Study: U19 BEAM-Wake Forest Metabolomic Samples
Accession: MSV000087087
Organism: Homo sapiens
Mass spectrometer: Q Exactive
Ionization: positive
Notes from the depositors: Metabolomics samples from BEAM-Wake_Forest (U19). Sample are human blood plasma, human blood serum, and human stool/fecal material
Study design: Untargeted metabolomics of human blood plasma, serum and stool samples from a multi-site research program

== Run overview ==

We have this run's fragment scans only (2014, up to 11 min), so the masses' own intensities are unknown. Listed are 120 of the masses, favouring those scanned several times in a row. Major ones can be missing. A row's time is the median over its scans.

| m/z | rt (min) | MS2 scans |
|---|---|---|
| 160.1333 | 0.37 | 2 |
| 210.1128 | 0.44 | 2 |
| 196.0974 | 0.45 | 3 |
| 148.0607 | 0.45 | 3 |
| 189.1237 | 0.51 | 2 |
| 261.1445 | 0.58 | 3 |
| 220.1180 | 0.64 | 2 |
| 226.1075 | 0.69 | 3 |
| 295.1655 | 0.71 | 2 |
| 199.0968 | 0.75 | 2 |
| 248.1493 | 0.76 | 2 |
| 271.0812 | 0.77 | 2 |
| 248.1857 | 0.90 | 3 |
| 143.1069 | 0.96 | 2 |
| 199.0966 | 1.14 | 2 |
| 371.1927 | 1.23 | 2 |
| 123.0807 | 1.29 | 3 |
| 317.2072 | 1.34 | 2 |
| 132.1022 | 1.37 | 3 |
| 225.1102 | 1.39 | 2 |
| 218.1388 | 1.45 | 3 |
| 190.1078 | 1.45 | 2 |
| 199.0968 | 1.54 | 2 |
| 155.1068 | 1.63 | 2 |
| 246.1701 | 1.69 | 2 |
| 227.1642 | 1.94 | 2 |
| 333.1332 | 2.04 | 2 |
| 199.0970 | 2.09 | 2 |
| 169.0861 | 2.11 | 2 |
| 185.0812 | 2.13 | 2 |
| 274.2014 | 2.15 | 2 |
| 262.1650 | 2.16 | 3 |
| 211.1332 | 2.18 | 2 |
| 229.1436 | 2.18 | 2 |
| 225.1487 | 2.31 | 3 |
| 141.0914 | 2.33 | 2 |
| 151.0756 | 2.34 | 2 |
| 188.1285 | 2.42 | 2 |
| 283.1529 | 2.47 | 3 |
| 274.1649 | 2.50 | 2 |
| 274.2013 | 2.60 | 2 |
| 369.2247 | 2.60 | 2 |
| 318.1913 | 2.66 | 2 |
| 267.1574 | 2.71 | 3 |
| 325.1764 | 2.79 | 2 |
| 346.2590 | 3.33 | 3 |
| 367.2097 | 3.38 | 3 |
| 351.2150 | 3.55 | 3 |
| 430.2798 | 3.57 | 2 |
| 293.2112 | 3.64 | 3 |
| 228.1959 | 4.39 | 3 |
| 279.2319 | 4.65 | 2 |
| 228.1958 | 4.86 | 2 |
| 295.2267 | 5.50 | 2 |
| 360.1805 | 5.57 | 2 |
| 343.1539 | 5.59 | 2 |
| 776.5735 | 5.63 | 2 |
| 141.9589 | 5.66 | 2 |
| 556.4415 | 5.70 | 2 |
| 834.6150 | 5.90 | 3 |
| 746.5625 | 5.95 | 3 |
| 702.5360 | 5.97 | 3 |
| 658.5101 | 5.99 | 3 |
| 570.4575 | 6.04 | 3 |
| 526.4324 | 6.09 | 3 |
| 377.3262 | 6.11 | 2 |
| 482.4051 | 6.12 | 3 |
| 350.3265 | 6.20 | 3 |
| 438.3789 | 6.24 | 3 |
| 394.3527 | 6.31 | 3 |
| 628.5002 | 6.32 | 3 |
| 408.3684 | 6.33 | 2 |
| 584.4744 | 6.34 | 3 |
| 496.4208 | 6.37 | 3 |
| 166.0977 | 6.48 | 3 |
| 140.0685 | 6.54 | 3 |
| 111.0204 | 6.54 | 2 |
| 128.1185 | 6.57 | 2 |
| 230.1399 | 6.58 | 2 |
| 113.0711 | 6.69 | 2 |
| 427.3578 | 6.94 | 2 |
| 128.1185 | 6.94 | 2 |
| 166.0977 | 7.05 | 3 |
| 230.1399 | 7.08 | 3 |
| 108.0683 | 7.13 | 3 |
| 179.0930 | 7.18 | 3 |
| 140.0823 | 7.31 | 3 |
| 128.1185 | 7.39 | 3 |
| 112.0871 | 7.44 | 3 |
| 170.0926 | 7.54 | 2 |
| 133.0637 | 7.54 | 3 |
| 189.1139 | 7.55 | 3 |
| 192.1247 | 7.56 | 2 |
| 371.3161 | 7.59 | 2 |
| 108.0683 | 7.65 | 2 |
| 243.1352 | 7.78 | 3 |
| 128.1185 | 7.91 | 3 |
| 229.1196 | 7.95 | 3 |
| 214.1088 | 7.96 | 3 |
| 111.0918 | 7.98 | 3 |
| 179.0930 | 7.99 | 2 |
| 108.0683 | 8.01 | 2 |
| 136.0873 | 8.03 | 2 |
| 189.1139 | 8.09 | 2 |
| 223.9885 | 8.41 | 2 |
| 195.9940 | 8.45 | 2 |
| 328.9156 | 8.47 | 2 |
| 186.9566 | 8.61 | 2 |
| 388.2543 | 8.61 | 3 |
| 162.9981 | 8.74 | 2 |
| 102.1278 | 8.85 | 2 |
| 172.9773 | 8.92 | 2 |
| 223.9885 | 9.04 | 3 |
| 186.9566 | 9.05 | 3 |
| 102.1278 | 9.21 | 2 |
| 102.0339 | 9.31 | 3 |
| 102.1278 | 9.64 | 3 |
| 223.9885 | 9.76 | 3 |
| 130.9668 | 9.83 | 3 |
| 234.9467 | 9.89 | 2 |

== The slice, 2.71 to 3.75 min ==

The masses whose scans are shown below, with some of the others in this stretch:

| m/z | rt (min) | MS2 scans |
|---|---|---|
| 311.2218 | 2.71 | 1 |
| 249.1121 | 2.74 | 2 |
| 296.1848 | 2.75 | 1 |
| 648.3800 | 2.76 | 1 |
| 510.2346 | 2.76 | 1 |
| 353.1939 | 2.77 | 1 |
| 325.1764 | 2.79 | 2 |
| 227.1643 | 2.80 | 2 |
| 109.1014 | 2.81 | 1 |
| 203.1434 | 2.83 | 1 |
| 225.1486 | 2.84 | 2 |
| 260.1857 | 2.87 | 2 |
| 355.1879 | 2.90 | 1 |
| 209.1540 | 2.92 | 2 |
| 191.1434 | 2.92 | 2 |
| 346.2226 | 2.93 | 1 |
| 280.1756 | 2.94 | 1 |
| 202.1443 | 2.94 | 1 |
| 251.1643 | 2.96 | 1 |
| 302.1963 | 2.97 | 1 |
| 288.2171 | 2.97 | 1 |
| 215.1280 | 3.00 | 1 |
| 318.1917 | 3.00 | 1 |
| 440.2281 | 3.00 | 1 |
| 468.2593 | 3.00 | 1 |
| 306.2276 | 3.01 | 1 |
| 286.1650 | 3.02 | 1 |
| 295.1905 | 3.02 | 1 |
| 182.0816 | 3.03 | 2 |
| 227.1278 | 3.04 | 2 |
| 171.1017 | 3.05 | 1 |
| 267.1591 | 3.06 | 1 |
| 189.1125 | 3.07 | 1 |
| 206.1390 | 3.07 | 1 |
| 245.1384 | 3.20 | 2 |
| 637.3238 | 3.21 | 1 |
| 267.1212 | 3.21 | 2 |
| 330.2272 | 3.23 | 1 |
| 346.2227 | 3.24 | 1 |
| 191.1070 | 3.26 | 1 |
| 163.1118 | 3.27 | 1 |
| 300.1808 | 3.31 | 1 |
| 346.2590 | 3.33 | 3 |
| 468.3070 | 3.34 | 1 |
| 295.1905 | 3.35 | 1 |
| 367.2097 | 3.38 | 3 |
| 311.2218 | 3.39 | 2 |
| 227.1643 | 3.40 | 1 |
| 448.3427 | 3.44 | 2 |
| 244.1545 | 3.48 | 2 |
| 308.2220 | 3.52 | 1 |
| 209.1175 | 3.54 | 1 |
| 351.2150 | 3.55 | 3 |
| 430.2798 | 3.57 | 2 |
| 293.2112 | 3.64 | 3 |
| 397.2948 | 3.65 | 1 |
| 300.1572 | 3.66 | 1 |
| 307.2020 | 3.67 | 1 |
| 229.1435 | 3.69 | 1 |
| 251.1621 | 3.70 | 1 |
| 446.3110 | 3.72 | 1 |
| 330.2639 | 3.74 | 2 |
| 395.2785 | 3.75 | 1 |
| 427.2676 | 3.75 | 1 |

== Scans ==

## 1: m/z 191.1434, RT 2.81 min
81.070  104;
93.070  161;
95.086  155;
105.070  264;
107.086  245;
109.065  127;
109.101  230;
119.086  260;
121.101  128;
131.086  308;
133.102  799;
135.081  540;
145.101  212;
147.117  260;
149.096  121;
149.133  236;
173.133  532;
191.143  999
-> Ion formula C13H19O+; adduct and structure open.

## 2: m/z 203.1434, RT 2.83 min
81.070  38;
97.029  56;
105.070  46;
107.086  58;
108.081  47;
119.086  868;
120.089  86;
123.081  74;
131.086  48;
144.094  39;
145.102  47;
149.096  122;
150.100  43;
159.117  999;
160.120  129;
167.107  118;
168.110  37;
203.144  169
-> Ion formula C14H19O+; adduct and structure open.

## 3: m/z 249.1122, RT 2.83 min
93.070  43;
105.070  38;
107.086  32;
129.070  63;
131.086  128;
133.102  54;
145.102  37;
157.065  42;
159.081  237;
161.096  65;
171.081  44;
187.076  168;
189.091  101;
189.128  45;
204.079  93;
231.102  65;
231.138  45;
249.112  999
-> Ion formula C14H17O4+; adduct and structure open.

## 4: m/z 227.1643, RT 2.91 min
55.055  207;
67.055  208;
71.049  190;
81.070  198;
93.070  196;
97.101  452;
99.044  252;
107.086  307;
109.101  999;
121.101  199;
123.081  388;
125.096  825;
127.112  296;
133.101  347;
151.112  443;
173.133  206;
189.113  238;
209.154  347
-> Ion formula C13H23O3+; adduct and structure open.

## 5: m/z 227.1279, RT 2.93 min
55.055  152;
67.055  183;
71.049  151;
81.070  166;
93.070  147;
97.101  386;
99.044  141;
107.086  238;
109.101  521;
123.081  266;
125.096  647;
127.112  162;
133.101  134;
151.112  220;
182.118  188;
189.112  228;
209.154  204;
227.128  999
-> Ion formula C12H19O4+; adduct and structure open. Possibly formed in the source.

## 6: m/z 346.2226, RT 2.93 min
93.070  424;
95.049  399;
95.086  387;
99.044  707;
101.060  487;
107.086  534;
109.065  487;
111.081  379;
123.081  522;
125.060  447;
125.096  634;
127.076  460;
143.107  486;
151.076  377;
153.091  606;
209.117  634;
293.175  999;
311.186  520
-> Ion C17H32NO6+, likely [M+NH4]+ of C17H28O6; structure open.

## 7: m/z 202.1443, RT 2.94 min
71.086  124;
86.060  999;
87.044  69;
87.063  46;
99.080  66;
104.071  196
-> C10H19NO3, [M+H]+: GABA-C6:0 or an isomer (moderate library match). CCCCCC(=O)NCCCC(=O)O

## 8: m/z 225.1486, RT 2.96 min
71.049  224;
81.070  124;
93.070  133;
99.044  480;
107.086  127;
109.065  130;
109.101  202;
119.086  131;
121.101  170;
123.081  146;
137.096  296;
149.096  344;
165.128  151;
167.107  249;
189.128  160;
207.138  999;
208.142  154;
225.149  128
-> Ion formula C13H21O3+; adduct and structure open.

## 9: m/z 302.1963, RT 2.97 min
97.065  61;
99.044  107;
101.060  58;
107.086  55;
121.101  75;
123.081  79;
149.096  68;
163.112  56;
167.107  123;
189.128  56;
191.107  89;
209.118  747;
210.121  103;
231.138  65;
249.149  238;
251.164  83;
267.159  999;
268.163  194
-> Ion C15H28NO5+, likely [M+NH4]+ of C15H24O5; structure open.

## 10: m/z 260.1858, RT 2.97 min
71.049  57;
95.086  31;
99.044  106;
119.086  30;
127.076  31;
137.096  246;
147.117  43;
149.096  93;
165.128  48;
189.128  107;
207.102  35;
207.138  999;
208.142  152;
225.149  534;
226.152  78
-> Ion C13H26NO4+, likely [M+NH4]+ of C13H22O4; structure open.

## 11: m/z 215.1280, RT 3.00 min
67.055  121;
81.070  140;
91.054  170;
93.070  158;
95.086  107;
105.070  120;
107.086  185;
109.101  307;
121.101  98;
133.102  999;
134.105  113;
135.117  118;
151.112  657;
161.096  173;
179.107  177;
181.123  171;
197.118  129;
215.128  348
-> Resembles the [M+H]+ spectrum of Dodecanedioic acid (O=C(O)CCCCCCCCCCC(=O)O, m/z 231.1591); the precursor differs by -CH4. So [M+H]+ of C11H18O4. The formula is firmer than the structure.

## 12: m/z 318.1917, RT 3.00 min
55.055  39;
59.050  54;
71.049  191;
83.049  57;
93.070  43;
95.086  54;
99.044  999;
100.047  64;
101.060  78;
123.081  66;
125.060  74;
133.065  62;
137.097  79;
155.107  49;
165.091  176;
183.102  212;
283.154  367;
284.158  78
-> Ion C15H28NO6+, likely [M+NH4]+ of C15H24O6; structure open.

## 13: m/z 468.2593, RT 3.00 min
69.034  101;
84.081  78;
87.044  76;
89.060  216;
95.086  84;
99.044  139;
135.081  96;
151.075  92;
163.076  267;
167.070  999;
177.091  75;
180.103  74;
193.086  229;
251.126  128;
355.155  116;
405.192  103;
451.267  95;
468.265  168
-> Ion C24H38NO8+, likely [M+NH4]+ of C24H34O8; structure open.
Ranked candidates for C24H34O8 [M+NH4]+:
  COCC(Cc1cc(OC)c(O)c(OC)c1)C(COC)Cc1cc(OC)c(O)c(OC)c1 (in silico) (0.19)
  other (0.81)

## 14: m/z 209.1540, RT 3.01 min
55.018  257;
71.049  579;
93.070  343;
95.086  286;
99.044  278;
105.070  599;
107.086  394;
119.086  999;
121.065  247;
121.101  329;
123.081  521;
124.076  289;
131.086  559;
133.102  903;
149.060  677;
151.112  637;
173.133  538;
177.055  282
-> Ion formula C13H21O2+; adduct and structure open.

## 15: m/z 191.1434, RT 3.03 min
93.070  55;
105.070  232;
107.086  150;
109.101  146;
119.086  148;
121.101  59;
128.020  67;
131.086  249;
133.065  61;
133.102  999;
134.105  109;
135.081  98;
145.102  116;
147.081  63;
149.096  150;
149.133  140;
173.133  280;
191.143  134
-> Ion formula C13H19O+; adduct and structure open.

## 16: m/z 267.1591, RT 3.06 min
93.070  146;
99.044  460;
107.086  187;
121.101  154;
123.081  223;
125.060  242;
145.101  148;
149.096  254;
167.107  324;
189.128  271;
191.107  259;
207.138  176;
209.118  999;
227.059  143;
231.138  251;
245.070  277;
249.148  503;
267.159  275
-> Ion formula C15H23O4+; adduct and structure open.

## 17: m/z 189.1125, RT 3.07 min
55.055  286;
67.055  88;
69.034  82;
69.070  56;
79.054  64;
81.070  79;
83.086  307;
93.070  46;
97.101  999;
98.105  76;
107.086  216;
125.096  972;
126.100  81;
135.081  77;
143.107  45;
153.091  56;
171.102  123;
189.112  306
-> C9H16O4, seen as [M+H]+. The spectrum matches Azelaic acid, O=C(O)CCCCCCCC(=O)O (MSI level 2). Shorthand FA 9:1;O2. Stereochemistry is not determined.

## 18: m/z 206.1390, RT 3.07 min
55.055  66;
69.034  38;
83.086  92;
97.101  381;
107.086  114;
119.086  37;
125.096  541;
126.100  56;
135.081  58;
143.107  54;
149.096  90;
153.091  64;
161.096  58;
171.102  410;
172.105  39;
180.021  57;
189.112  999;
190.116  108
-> Comes out with scan 17, and the two masses fit one molecule, C9H16O4, as [M+H]+ there and [M+NH4]+ here. That would make the ion C9H20NO4+.
Ranked candidates for C9H16O4 [M+NH4]+:
  Azelaic acid, O=C(O)CCCCCCCC(=O)O (0.24)
  other (0.76)

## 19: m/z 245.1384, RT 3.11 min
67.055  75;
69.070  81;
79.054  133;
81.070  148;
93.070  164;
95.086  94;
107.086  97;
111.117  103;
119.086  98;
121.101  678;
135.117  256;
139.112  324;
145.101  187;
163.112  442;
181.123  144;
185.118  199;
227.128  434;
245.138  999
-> Ion formula C12H21O5+; adduct and structure open.

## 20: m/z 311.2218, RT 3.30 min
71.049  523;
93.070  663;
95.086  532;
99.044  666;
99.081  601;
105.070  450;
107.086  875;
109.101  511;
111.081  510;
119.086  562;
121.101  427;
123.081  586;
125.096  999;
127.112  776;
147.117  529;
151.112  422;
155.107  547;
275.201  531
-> Ion formula C18H31O4+; adduct and structure open.

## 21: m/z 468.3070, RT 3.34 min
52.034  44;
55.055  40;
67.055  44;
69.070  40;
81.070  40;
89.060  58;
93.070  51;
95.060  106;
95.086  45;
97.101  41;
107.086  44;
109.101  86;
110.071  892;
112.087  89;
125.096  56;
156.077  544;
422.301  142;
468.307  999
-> Ion C24H42N3O6+, likely [M+H]+ of C24H41N3O6; structure open.

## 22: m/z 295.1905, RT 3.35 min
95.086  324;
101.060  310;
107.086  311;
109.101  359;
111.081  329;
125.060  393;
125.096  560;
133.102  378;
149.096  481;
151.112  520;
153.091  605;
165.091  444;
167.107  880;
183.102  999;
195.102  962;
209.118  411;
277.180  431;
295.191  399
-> Ion formula C17H27O4+; adduct and structure open.

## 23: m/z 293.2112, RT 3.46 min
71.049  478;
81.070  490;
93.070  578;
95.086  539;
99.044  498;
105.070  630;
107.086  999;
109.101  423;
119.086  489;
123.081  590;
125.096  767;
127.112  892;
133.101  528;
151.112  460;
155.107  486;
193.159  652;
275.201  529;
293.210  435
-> Ion formula C18H29O3+; adduct and structure open.

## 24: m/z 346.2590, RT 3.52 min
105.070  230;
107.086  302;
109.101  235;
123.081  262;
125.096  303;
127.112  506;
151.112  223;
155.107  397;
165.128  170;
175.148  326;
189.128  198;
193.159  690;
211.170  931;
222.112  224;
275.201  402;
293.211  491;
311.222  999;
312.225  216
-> Ion C18H36NO5+, likely [M+NH4]+ of C18H32O5; structure open.

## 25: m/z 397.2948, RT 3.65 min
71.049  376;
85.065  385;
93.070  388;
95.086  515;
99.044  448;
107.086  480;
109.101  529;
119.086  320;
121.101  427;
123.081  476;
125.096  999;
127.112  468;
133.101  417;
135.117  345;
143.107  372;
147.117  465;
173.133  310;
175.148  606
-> Ion C23H41O5+, likely [M+H]+ of C23H40O5; structure open.

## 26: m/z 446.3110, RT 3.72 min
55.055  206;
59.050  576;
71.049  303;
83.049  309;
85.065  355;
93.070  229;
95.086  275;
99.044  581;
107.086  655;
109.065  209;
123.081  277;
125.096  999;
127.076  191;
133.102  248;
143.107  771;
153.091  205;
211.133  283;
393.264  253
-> Ion C23H44NO7+, likely [M+NH4]+ of C23H40O7; structure open.

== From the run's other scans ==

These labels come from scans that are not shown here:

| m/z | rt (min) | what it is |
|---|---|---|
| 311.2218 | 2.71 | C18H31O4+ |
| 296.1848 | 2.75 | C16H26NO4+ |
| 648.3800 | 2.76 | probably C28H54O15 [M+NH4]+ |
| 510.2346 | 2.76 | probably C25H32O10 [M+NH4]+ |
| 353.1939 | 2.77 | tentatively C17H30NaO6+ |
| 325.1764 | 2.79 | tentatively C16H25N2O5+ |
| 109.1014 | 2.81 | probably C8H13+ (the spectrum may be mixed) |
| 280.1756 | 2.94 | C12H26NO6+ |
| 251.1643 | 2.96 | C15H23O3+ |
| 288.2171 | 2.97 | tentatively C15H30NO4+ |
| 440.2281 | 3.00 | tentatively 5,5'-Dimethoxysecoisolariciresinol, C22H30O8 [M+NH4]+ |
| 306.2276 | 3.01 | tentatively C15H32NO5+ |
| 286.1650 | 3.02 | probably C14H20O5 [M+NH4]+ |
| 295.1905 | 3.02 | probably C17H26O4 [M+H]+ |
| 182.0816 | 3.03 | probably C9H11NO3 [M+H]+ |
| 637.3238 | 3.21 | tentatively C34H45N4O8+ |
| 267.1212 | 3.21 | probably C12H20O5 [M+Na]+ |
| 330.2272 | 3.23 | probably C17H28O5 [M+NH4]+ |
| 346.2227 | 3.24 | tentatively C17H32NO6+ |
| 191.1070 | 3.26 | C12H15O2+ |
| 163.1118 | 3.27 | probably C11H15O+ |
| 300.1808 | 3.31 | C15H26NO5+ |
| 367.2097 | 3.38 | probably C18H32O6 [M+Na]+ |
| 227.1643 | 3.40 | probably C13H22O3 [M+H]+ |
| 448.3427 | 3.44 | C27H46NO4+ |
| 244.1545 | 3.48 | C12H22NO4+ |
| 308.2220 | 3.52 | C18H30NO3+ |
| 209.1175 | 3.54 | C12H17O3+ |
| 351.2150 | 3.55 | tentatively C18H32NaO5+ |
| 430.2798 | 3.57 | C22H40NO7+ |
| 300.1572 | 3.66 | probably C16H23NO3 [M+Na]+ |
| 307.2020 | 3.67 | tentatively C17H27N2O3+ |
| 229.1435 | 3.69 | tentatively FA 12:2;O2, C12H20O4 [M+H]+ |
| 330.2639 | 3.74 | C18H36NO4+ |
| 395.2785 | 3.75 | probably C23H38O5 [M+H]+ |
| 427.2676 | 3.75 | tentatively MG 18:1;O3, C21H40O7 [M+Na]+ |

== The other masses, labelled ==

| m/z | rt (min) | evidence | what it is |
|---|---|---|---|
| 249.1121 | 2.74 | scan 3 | C14H17O4+ |
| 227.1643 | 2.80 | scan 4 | C13H23O3+ |
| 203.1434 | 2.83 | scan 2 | C14H19O+ |
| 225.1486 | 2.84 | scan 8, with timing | probably [M+H-H2O]+ of the molecule that gives 260.1857 (C13H22O4) |
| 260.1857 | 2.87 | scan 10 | probably C13H22O4 [M+NH4]+ |
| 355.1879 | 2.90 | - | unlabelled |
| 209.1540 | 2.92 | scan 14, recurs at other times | C13H21O2+ (perhaps background, or a peak's tail) |
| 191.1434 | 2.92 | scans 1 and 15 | C13H19O+ |
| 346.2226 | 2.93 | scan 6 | probably C17H28O6 [M+NH4]+ |
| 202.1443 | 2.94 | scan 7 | tentatively GABA-C6:0 or an isomer, C10H19NO3 [M+H]+ |
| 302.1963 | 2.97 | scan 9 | probably C15H24O5 [M+NH4]+ |
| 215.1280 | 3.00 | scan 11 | probably C11H18O4 [M+H]+ |
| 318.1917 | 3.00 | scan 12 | probably C15H24O6 [M+NH4]+ |
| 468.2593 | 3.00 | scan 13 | probably C24H34O8 [M+NH4]+ |
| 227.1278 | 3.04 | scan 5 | C12H19O4+ |
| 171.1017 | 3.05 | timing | probably [M+H-H2O]+ of the molecule that gives 189.1125 (putatively Azelaic acid) |
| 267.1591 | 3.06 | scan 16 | C15H23O4+ |
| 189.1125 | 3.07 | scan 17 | putatively Azelaic acid, C9H16O4 [M+H]+ |
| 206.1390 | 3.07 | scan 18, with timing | probably [M+NH4]+ of the molecule that gives 189.1125 (putatively Azelaic acid) |
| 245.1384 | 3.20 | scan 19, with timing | probably [M+H]+ of the molecule that gives 267.1212 (C12H20O5) |
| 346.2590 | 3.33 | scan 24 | probably C18H32O5 [M+NH4]+ |
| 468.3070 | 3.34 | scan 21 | probably C24H41N3O6 [M+H]+ |
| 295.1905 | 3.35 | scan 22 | C17H27O4+ |
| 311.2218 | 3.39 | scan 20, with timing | probably [M+H-H2O]+ of the molecule that gives 346.2590 (C18H32O5) |
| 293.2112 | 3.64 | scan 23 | C18H29O3+ |
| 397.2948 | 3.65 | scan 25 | probably C23H40O5 [M+H]+ |
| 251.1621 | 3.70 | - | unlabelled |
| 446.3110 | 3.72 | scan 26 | probably C23H40O7 [M+NH4]+ |

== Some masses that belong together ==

- At 2.87 min, 2 masses probably come from one molecule, C13H22O4: 260.1857 [M+NH4]+ and 225.1486 [M+H-H2O]+.
- At 3.07 min, 3 masses probably come from one molecule, putatively Azelaic acid (C9H16O4): 189.1125 [M+H]+, 206.1390 [M+NH4]+ and 171.1017 [M+H-H2O]+.
- At 3.21 min, 2 masses probably come from one molecule, C12H20O5: 267.1212 [M+Na]+ and 245.1384 [M+H]+.
- At 3.33 min, 2 masses probably come from one molecule, C18H32O5: 346.2590 [M+NH4]+ and 311.2218 [M+H-H2O]+.